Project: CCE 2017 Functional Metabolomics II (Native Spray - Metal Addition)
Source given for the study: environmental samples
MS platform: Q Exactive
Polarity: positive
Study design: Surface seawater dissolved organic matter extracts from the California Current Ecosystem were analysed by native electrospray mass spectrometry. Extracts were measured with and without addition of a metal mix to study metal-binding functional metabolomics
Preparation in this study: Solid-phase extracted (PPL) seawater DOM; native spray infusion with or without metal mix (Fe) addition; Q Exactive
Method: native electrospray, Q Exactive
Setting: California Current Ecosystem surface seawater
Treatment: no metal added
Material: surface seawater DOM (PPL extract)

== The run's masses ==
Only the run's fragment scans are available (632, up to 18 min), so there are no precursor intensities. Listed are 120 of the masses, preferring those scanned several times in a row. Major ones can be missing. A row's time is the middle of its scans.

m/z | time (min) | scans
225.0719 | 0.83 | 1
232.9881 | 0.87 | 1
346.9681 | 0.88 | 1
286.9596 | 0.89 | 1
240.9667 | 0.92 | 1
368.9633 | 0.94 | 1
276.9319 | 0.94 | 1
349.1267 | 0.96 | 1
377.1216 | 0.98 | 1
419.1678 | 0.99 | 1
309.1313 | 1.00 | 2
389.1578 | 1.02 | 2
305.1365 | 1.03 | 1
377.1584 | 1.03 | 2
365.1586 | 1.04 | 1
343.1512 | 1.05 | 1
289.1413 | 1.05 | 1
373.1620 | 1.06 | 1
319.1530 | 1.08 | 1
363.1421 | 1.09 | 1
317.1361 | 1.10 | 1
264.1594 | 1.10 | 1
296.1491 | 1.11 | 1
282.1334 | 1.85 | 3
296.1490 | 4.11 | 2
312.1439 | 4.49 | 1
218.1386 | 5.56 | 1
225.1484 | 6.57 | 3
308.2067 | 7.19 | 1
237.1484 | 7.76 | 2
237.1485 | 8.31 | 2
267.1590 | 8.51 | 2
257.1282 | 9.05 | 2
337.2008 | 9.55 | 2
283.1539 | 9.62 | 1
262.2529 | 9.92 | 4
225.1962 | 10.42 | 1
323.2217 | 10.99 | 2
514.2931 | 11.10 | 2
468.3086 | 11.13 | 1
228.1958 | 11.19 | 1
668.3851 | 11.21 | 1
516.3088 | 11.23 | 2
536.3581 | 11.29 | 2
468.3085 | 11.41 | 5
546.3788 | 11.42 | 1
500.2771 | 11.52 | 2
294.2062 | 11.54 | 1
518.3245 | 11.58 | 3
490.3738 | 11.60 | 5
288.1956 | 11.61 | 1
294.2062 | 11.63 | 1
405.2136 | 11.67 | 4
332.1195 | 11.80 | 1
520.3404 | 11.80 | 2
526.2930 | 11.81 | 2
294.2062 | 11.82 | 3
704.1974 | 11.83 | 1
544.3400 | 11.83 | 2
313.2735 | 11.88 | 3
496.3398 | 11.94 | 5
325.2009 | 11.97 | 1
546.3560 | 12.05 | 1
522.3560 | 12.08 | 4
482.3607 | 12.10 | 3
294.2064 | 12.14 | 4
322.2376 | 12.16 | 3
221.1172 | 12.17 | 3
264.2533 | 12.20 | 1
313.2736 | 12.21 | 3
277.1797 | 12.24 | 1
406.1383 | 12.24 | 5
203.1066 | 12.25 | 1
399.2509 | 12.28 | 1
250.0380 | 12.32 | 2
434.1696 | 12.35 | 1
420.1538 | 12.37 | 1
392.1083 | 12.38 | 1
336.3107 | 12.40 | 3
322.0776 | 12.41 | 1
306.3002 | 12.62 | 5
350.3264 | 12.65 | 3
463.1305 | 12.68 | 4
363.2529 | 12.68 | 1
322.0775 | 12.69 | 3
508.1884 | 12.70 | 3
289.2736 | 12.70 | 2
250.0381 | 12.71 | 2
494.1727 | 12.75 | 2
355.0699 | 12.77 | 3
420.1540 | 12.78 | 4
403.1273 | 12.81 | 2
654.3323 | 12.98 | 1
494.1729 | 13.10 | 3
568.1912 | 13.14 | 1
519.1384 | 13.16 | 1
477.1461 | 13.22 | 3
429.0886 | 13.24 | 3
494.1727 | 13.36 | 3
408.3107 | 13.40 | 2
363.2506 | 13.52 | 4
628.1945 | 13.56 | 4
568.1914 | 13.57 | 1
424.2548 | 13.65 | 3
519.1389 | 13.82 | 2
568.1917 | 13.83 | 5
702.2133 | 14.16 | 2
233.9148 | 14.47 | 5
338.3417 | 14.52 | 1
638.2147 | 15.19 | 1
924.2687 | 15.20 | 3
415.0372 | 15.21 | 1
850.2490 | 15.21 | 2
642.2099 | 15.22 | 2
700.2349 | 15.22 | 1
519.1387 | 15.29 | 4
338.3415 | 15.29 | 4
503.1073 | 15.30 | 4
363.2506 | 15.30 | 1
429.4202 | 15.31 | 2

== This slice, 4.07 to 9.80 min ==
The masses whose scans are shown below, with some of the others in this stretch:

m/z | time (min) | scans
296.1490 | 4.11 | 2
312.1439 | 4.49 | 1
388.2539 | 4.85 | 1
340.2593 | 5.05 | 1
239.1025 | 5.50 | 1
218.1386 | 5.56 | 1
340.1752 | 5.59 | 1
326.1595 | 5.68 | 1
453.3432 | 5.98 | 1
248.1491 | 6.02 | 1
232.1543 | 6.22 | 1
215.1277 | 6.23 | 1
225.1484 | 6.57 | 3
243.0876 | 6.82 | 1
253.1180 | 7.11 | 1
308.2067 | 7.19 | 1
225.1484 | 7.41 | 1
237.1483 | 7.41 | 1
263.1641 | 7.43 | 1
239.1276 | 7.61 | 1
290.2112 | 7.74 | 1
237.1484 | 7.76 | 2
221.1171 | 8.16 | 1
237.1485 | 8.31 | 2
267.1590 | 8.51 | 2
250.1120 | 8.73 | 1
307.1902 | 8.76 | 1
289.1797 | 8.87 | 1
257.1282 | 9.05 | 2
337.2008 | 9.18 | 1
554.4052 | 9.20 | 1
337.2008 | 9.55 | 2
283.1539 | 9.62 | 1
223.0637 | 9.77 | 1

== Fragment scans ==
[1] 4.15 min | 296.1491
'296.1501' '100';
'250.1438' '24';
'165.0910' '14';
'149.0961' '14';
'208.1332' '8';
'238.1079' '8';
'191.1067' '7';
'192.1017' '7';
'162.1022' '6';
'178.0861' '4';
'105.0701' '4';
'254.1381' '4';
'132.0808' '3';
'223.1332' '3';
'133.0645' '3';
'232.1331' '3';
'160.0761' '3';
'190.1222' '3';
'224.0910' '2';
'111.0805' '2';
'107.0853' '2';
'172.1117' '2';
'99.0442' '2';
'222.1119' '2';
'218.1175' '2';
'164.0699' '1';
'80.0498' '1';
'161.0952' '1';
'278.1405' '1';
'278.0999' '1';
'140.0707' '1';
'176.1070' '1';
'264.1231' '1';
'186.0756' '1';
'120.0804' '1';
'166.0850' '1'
Likely formula C15H21NO5 ([M+H]+, ion C15H22NO5+). (p = 0.88).
Peak formulas, by exact mass:
  80.0498 C5H6N+
  99.0442 C5H7O2+
  105.0701 C8H9+
  107.0853 C8H11+
  111.0805 C7H11O+
  120.0804 C8H10N+
  132.0808 C9H10N+
  133.0645 C9H9O+
  140.0707 C7H10NO2+
  149.0961 C10H13O+
  160.0761 C10H10NO+
  165.0910 C10H13O2+
  172.1117 C12H14N+
  176.1070 C11H14NO+
  178.0861 C10H12NO2+
  191.1067 C12H15O2+
  192.1017 C11H14NO2+
  208.1332 C12H18NO2+ (C3H4O3 lost)
  218.1175 C13H16NO2+ (C2H6O3 lost)
  223.1332 C13H19O3+ (C2H3NO2 lost)
  232.1331 C14H18NO2+ (CH2O2 + H2O lost)
  238.1079 C12H16NO4+ (C3H6O lost)
  250.1438 C14H20NO3+ (CH2O2 lost)
  264.1231 C14H18NO4+ (CH4O lost)
  278.1405 C15H20NO4+ (H2O lost)
  296.1501 C15H22NO5+ precursor

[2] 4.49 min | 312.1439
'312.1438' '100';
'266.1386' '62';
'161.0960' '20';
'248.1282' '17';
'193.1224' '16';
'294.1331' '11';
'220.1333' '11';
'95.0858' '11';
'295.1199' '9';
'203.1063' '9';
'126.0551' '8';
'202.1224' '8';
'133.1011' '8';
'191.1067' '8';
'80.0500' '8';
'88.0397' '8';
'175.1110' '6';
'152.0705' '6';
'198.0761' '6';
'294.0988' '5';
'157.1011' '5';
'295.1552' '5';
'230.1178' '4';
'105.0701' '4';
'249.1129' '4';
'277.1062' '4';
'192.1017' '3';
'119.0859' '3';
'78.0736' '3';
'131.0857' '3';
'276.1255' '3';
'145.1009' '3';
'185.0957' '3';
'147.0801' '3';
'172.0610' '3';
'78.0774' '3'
Likely formula C15H21NO6 ([M+H]+, ion C15H22NO6+). (p = 0.96).
Possible structures for C15H21NO6 [M+H]+ (probability):
  Domoic acid, CC(=CC=CC(C)C(=O)O)C1CNC(C(=O)O)C1CC(=O)O 0.49
  none of these 0.51
Peak formulas, by exact mass:
  80.0500 C5H6N+
  88.0397 C3H6NO2+
  95.0858 C7H11+
  105.0701 C8H9+
  119.0859 C9H11+
  126.0551 C6H8NO2+
  131.0857 C10H11+
  133.1011 C10H13+
  145.1009 C11H13+
  147.0801 C10H11O+
  152.0705 C8H10NO2+
  157.1011 C12H13+
  161.0960 C11H13O+
  172.0610 C7H10NO4+
  191.1067 C12H15O2+
  192.1017 C11H14NO2+
  193.1224 C12H17O2+
  198.0761 C9H12NO4+
  202.1224 C13H16NO+
  220.1333 C13H18NO2+ (C2H4O4 lost)
  230.1178 C14H16NO2+
  248.1282 C14H18NO3+ (CH2O2 + H2O lost)
  249.1129 C14H17O4+ (CH5NO2 lost)
  312.1438 C15H22NO6+ precursor

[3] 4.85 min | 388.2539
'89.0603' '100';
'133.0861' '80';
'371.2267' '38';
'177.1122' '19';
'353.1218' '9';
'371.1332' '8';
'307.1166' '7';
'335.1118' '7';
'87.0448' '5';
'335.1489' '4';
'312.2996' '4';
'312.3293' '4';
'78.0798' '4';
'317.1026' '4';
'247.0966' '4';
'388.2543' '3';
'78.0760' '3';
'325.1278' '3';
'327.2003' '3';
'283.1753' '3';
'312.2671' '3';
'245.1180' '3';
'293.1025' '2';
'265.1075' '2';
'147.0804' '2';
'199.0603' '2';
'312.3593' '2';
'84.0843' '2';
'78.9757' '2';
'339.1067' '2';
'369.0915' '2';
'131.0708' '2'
Tentatively Octaethylene glycol, OCCOCCOCCOCCOCCOCCOCCOCCO (C16H34O9, [M+NH4]+). (p = 0.51).
Possible structures for C16H34O9 [M+NH4]+ (probability):
  Octaethylene glycol, OCCOCCOCCOCCOCCOCCOCCOCCO 0.51
  none of these 0.49
Peak formulas, by exact mass:
  87.0448 C4H7O2+
  89.0603 C4H9O2+
  133.0861 C6H13O3+
  177.1122 C8H17O4+
  388.2543 C16H38NO9+ precursor

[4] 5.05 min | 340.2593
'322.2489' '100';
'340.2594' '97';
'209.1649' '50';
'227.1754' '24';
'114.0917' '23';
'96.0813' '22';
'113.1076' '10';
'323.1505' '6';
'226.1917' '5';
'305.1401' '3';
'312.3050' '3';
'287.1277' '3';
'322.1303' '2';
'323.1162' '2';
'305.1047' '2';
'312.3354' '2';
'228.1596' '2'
Tentatively O=C1CCCCCNC(=O)CCCCCNC(=O)CCCCCN1 (C18H33N3O3, [M+H]+). (p = 0.68).
Possible structures (probability):
  O=C1CCCCCNC(=O)CCCCCNC(=O)CCCCCN1 as [M+H]+ 0.68
  6-[6-(6-aminohexanoylamino)hexanoylamino]hexanoic acid, NCCCCCC(=O)NCCCCCC(=O)NCCCCCC(=O)O as [M+H-H2O]+ 0.03
  none of these 0.29
Peak formulas, by exact mass:
  96.0813 C6H10N+
  113.1076 C6H13N2+
  114.0917 C6H12NO+
  209.1649 C12H21N2O+
  226.1917 C12H24N3O+
  227.1754 C12H23N2O2+
  322.2489 C18H32N3O2+ (H2O lost)
  340.2594 C18H34N3O3+ precursor

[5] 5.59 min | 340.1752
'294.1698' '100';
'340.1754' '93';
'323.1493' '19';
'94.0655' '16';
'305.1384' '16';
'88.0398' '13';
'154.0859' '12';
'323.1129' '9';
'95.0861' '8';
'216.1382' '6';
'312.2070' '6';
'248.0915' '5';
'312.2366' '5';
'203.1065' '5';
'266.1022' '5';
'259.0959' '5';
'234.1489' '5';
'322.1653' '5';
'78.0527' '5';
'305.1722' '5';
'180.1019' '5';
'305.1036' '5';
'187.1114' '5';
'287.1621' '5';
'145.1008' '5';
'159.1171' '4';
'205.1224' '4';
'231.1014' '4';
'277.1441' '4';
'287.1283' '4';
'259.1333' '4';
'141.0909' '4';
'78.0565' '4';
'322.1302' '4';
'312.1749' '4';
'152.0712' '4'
Likely formula C17H25NO6 ([M+H]+, ion C17H26NO6+).

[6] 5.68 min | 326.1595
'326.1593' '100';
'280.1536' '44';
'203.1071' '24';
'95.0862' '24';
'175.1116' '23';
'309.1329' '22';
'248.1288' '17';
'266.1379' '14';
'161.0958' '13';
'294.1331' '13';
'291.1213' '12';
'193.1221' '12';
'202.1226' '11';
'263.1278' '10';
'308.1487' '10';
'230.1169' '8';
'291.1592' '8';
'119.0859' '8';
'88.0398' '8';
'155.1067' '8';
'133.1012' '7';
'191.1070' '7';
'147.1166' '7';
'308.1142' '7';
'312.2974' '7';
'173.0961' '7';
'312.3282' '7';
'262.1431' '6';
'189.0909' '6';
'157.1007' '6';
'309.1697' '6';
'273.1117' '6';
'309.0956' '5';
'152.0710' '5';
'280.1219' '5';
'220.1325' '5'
Likely formula C16H23NO6 ([M+H]+, ion C16H24NO6+). (p = 0.87).
Peak formulas, by exact mass:
  88.0398 C3H6NO2+
  95.0862 C7H11+
  119.0859 C9H11+
  133.1012 C10H13+
  147.1166 C11H15+
  152.0710 C8H10NO2+
  155.1067 C9H15O2+
  161.0958 C11H13O+
  173.0961 C12H13O+
  175.1116 C12H15O+
  189.0909 C12H13O2+
  191.1070 C12H15O2+
  193.1221 C12H17O2+
  202.1226 C13H16NO+
  203.1071 C13H15O2+
  248.1288 C14H18NO3+ (C2H6O3 lost)
  263.1278 C15H19O4+ (CH5NO2 lost)
  326.1593 C16H24NO6+ precursor

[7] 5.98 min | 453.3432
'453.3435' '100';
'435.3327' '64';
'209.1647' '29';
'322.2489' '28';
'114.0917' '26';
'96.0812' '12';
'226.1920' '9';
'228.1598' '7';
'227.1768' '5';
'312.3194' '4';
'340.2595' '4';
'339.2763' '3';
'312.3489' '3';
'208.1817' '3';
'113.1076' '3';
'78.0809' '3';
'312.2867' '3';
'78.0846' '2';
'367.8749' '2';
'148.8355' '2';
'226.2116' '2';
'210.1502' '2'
Ion formula C24H45N4O4+; adduct and structure open. (p = 0.99).
Peak formulas, by exact mass:
  96.0812 C6H10N+
  113.1076 C6H13N2+
  114.0917 C6H12NO+
  208.1817 C12H22N3+
  209.1647 C12H21N2O+
  226.1920 C12H24N3O+
  227.1768 C12H23N2O2+
  228.1598 C12H22NO3+
  322.2489 C18H32N3O2+
  339.2763 C18H35N4O2+
  340.2595 C18H34N3O3+
  453.3435 C24H45N4O4+ precursor

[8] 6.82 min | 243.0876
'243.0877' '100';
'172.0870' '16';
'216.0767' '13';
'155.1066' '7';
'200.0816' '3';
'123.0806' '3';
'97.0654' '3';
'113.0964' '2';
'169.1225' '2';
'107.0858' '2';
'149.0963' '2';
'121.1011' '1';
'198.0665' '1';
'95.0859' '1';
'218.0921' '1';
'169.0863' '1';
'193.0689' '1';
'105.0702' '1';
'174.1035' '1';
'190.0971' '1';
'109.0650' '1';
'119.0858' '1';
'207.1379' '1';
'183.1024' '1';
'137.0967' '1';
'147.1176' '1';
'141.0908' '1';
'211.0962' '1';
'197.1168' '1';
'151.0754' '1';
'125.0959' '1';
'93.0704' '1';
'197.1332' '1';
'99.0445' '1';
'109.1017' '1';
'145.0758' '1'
[M+H]+ of C12H10N4O2; probably lumichrome, Cc1cc2nc3[nH]c(=O)[nH]c(=O)c3nc2cc1C or a near isomer. (p = 0.86).
Peak formulas, by exact mass:
  99.0445 C5H7O2+
  105.0702 C8H9+
  119.0858 C9H11+
  145.0758 C9H9N2+ (C3H2N2O2 lost)
  172.0870 C10H10N3+ (C2HNO2 lost)
  198.0665 C11H8N3O+ (CH3NO lost)
  200.0816 C11H10N3O+ (HNCO lost)
  216.0767 C11H10N3O2+ (HCN lost)
  243.0877 C12H11N4O2+ precursor

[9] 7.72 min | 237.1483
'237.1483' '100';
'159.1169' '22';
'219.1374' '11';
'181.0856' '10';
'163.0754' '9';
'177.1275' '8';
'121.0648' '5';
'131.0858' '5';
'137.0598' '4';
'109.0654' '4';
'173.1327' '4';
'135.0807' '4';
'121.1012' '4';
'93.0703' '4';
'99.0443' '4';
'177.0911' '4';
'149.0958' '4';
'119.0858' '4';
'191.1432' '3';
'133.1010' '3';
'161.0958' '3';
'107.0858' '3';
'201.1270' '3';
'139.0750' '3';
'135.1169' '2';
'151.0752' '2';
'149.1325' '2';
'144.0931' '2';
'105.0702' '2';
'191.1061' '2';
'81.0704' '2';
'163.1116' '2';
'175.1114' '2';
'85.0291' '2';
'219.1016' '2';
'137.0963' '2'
Likely formula C14H20O3 ([M+H]+, ion C14H21O3+). (p = 0.90).
Peak formulas, by exact mass:
  81.0704 C6H9+
  85.0291 C4H5O2+
  93.0703 C7H9+
  99.0443 C5H7O2+
  105.0702 C8H9+
  107.0858 C8H11+
  109.0654 C7H9O+
  119.0858 C9H11+
  121.0648 C8H9O+
  121.1012 C9H13+
  131.0858 C10H11+
  133.1010 C10H13+
  135.0807 C9H11O+
  135.1169 C10H15+
  137.0598 C8H9O2+
  137.0963 C9H13O+
  139.0750 C8H11O2+ (C6H10O lost)
  144.0931 C11H12+•
  149.0958 C10H13O+ (C4H8O2 lost)
  149.1325 C11H17+ (C3H4O3 lost)
  151.0752 C9H11O2+ (C5H10O lost)
  159.1169 C12H15+ (C2H6O3 lost)
  161.0958 C11H13O+ (C3H8O2 lost)
  163.0754 C10H11O2+ (C4H10O lost)
  163.1116 C11H15O+ (C3H6O2 lost)
  173.1327 C13H17+ (CH2O2 + H2O lost)
  175.1114 C12H15O+ (C2H6O2 lost)
  177.0911 C11H13O2+ (C3H8O lost)
  177.1275 C12H17O+ (C2H4O2 lost)
  181.0856 C10H13O3+ (C4H8 lost)
  191.1432 C13H19O+ (CH2O2 lost)
  237.1483 C14H21O3+ precursor

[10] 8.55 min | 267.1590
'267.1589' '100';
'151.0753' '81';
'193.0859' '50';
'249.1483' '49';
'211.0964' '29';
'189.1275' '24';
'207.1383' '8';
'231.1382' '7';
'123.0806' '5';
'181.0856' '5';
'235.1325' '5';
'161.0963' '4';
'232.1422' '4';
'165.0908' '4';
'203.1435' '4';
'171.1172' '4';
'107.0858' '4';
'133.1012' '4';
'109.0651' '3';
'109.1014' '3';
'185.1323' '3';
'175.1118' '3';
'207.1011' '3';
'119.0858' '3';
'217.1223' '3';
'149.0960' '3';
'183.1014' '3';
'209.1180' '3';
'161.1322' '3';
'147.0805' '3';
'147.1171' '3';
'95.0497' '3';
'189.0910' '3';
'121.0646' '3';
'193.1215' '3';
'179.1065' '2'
Likely formula C15H22O4 ([M+H]+, ion C15H23O4+). (p = 0.80).
Peak formulas, by exact mass:
  107.0858 C8H11+
  109.0651 C7H9O+
  109.1014 C8H13+
  123.0806 C8H11O+
  133.1012 C10H13+
  151.0753 C9H11O2+
  161.0963 C11H13O+
  165.0908 C10H13O2+
  171.1172 C13H15+
  181.0856 C10H13O3+ (C5H10O lost)
  185.1323 C14H17+
  189.1275 C13H17O+ (C2H6O3 lost)
  193.0859 C11H13O3+ (C4H10O lost)
  203.1435 C14H19O+ (CH2O2 + H2O lost)
  207.1383 C13H19O2+ (C2H4O2 lost)
  211.0964 C11H15O4+ (C4H8 lost)
  231.1382 C15H19O2+ (2 H2O lost)
  267.1589 C15H23O4+ precursor

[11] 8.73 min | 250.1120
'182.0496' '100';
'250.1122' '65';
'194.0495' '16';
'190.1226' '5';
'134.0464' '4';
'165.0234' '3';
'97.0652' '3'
[M+H]+ of C11H15N5S, probably N-(3-methylbut-2-enyl)-2-methylsulfanyl-7H-purin-6-amine, CSc1nc(NCC=C(C)C)c2[nH]cnc2n1. (p = 0.76).
Possible structures for C11H15N5S [M+H]+ (probability):
  N-(3-methylbut-2-enyl)-2-methylsulfanyl-7H-purin-6-amine, CSc1nc(NCC=C(C)C)c2[nH]cnc2n1 0.76
  none of these 0.24
Peak formulas, by exact mass:
  182.0496 C6H8N5S+ (piece *Nc1nc(SC)nc2nc[nH]c12)
  194.0495 C7H8N5S+ (piece *CNc1nc(SC)nc2nc[nH]c12)
  250.1122 C11H16N5S+ precursor

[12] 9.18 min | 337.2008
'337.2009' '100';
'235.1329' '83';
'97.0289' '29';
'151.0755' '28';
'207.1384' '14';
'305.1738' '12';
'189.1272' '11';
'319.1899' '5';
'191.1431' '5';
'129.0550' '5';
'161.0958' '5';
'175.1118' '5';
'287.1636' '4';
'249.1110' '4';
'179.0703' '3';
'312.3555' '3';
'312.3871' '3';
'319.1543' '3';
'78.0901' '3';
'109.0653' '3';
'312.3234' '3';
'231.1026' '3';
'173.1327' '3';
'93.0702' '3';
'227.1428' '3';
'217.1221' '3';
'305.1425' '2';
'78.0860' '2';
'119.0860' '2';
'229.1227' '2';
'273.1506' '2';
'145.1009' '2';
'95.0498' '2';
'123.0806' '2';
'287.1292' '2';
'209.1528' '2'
Likely formula C19H28O5 ([M+H]+, ion C19H29O5+). (p = 0.82).
Peak formulas, by exact mass:
  97.0289 C5H5O2+
  129.0550 C6H9O3+
  151.0755 C9H11O2+
  161.0958 C11H13O+
  175.1118 C12H15O+
  179.0703 C10H11O3+
  189.1272 C13H17O+
  191.1431 C13H19O+
  207.1384 C13H19O2+
  235.1329 C14H19O3+
  337.2009 C19H29O5+ precursor

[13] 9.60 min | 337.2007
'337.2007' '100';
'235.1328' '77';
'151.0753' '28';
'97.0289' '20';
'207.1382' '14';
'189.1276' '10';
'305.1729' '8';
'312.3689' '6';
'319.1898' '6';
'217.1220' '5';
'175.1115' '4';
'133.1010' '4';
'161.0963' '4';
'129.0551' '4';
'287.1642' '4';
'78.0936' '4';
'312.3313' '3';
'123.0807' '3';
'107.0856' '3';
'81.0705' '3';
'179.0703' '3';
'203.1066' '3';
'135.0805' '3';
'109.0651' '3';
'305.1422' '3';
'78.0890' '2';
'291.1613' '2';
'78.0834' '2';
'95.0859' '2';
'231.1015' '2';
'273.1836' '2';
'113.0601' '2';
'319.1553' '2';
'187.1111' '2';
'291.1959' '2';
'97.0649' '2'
Likely formula C19H28O5 ([M+H]+, ion C19H29O5+). (p = 0.81).
Peak formulas, by exact mass:
  97.0289 C5H5O2+
  107.0856 C8H11+
  123.0807 C8H11O+
  129.0551 C6H9O3+
  133.1010 C10H13+
  151.0753 C9H11O2+
  161.0963 C11H13O+
  175.1115 C12H15O+
  189.1276 C13H17O+
  207.1382 C13H19O2+
  235.1328 C14H19O3+
  287.1642 C18H23O3+
  337.2007 C19H29O5+ precursor

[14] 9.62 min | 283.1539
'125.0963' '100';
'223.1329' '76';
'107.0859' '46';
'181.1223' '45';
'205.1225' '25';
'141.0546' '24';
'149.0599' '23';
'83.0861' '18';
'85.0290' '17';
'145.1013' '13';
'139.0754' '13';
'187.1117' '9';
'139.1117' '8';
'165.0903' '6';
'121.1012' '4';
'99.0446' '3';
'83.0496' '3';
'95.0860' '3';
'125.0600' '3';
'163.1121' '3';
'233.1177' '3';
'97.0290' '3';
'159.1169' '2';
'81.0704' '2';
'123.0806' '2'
Likely formula C15H22O5 ([M+H]+, ion C15H23O5+). (p = 0.89).
Peak formulas, by exact mass:
  83.0861 C6H11+
  85.0290 C4H5O2+
  107.0859 C8H11+
  121.1012 C9H13+
  125.0963 C8H13O+
  139.0754 C8H11O2+
  139.1117 C9H15O+
  141.0546 C7H9O3+
  145.1013 C11H13+
  149.0599 C9H9O2+
  181.1223 C11H17O2+
  187.1117 C13H15O+
  205.1225 C13H17O2+ (C2H6O3 lost)
  223.1329 C13H19O3+ (C2H4O2 lost)

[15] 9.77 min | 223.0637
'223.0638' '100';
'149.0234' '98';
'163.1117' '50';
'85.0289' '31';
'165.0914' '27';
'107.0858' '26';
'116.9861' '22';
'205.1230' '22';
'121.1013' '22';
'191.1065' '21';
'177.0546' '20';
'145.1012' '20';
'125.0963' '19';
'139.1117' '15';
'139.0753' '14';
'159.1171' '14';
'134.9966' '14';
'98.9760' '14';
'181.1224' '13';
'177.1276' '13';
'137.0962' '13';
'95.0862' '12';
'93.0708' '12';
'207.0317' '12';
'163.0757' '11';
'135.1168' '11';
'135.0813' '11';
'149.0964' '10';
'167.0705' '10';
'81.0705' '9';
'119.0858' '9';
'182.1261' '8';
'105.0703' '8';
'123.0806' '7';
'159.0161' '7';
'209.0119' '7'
By mass alone: 135.0813 C9H11O+, 125.0963 C8H13O+, 119.0858 C9H11+, 107.0858 C8H11+, 105.0703 C8H9+, 95.0862 C7H11+, 93.0708 C7H9+, 85.0289 C4H5O2+, 81.0705 C6H9+. No formula scored well. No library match.

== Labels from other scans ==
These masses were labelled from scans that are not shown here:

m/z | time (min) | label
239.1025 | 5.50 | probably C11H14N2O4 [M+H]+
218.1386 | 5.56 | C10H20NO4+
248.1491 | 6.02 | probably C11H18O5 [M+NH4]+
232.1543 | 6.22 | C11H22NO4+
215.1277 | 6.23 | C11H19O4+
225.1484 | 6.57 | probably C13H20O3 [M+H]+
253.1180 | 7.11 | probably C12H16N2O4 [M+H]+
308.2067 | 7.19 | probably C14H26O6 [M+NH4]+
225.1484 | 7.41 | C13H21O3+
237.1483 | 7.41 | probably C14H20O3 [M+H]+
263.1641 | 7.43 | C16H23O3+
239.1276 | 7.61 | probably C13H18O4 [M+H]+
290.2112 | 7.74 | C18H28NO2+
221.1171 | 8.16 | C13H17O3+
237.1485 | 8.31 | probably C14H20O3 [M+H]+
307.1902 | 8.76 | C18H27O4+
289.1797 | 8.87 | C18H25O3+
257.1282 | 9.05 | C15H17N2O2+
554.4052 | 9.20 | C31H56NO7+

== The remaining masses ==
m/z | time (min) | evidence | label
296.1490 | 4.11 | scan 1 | probably C15H21NO5 [M+H]+
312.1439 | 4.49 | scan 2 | probably C15H21NO6 [M+H]+
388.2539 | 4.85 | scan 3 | tentatively Octaethylene glycol, C16H34O9 [M+NH4]+, usually a lab contaminant
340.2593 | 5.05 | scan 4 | tentatively O=C1CCCCCNC(=O)CCCCCNC(=O)CCCCCN1, C18H33N3O3 [M+H]+, usually a lab contaminant
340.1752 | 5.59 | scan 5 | probably C17H25NO6 [M+H]+
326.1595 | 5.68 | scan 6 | probably C16H23NO6 [M+H]+
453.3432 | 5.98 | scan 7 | C24H45N4O4+
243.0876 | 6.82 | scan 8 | likely lumichrome or an isomer, C12H10N4O2 [M+H]+
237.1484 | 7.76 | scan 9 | probably C14H20O3 [M+H]+
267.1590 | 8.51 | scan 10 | probably C15H22O4 [M+H]+
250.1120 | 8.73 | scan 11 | likely N-(3-methylbut-2-enyl)-2-methylsulfanyl-7H-purin-6-amine, C11H15N5S [M+H]+
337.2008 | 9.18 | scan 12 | probably C19H28O5 [M+H]+
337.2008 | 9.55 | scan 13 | probably C19H28O5 [M+H]+
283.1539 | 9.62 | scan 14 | probably C15H22O5 [M+H]+
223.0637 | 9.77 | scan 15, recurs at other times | unassigned (perhaps background, or a peak's tail)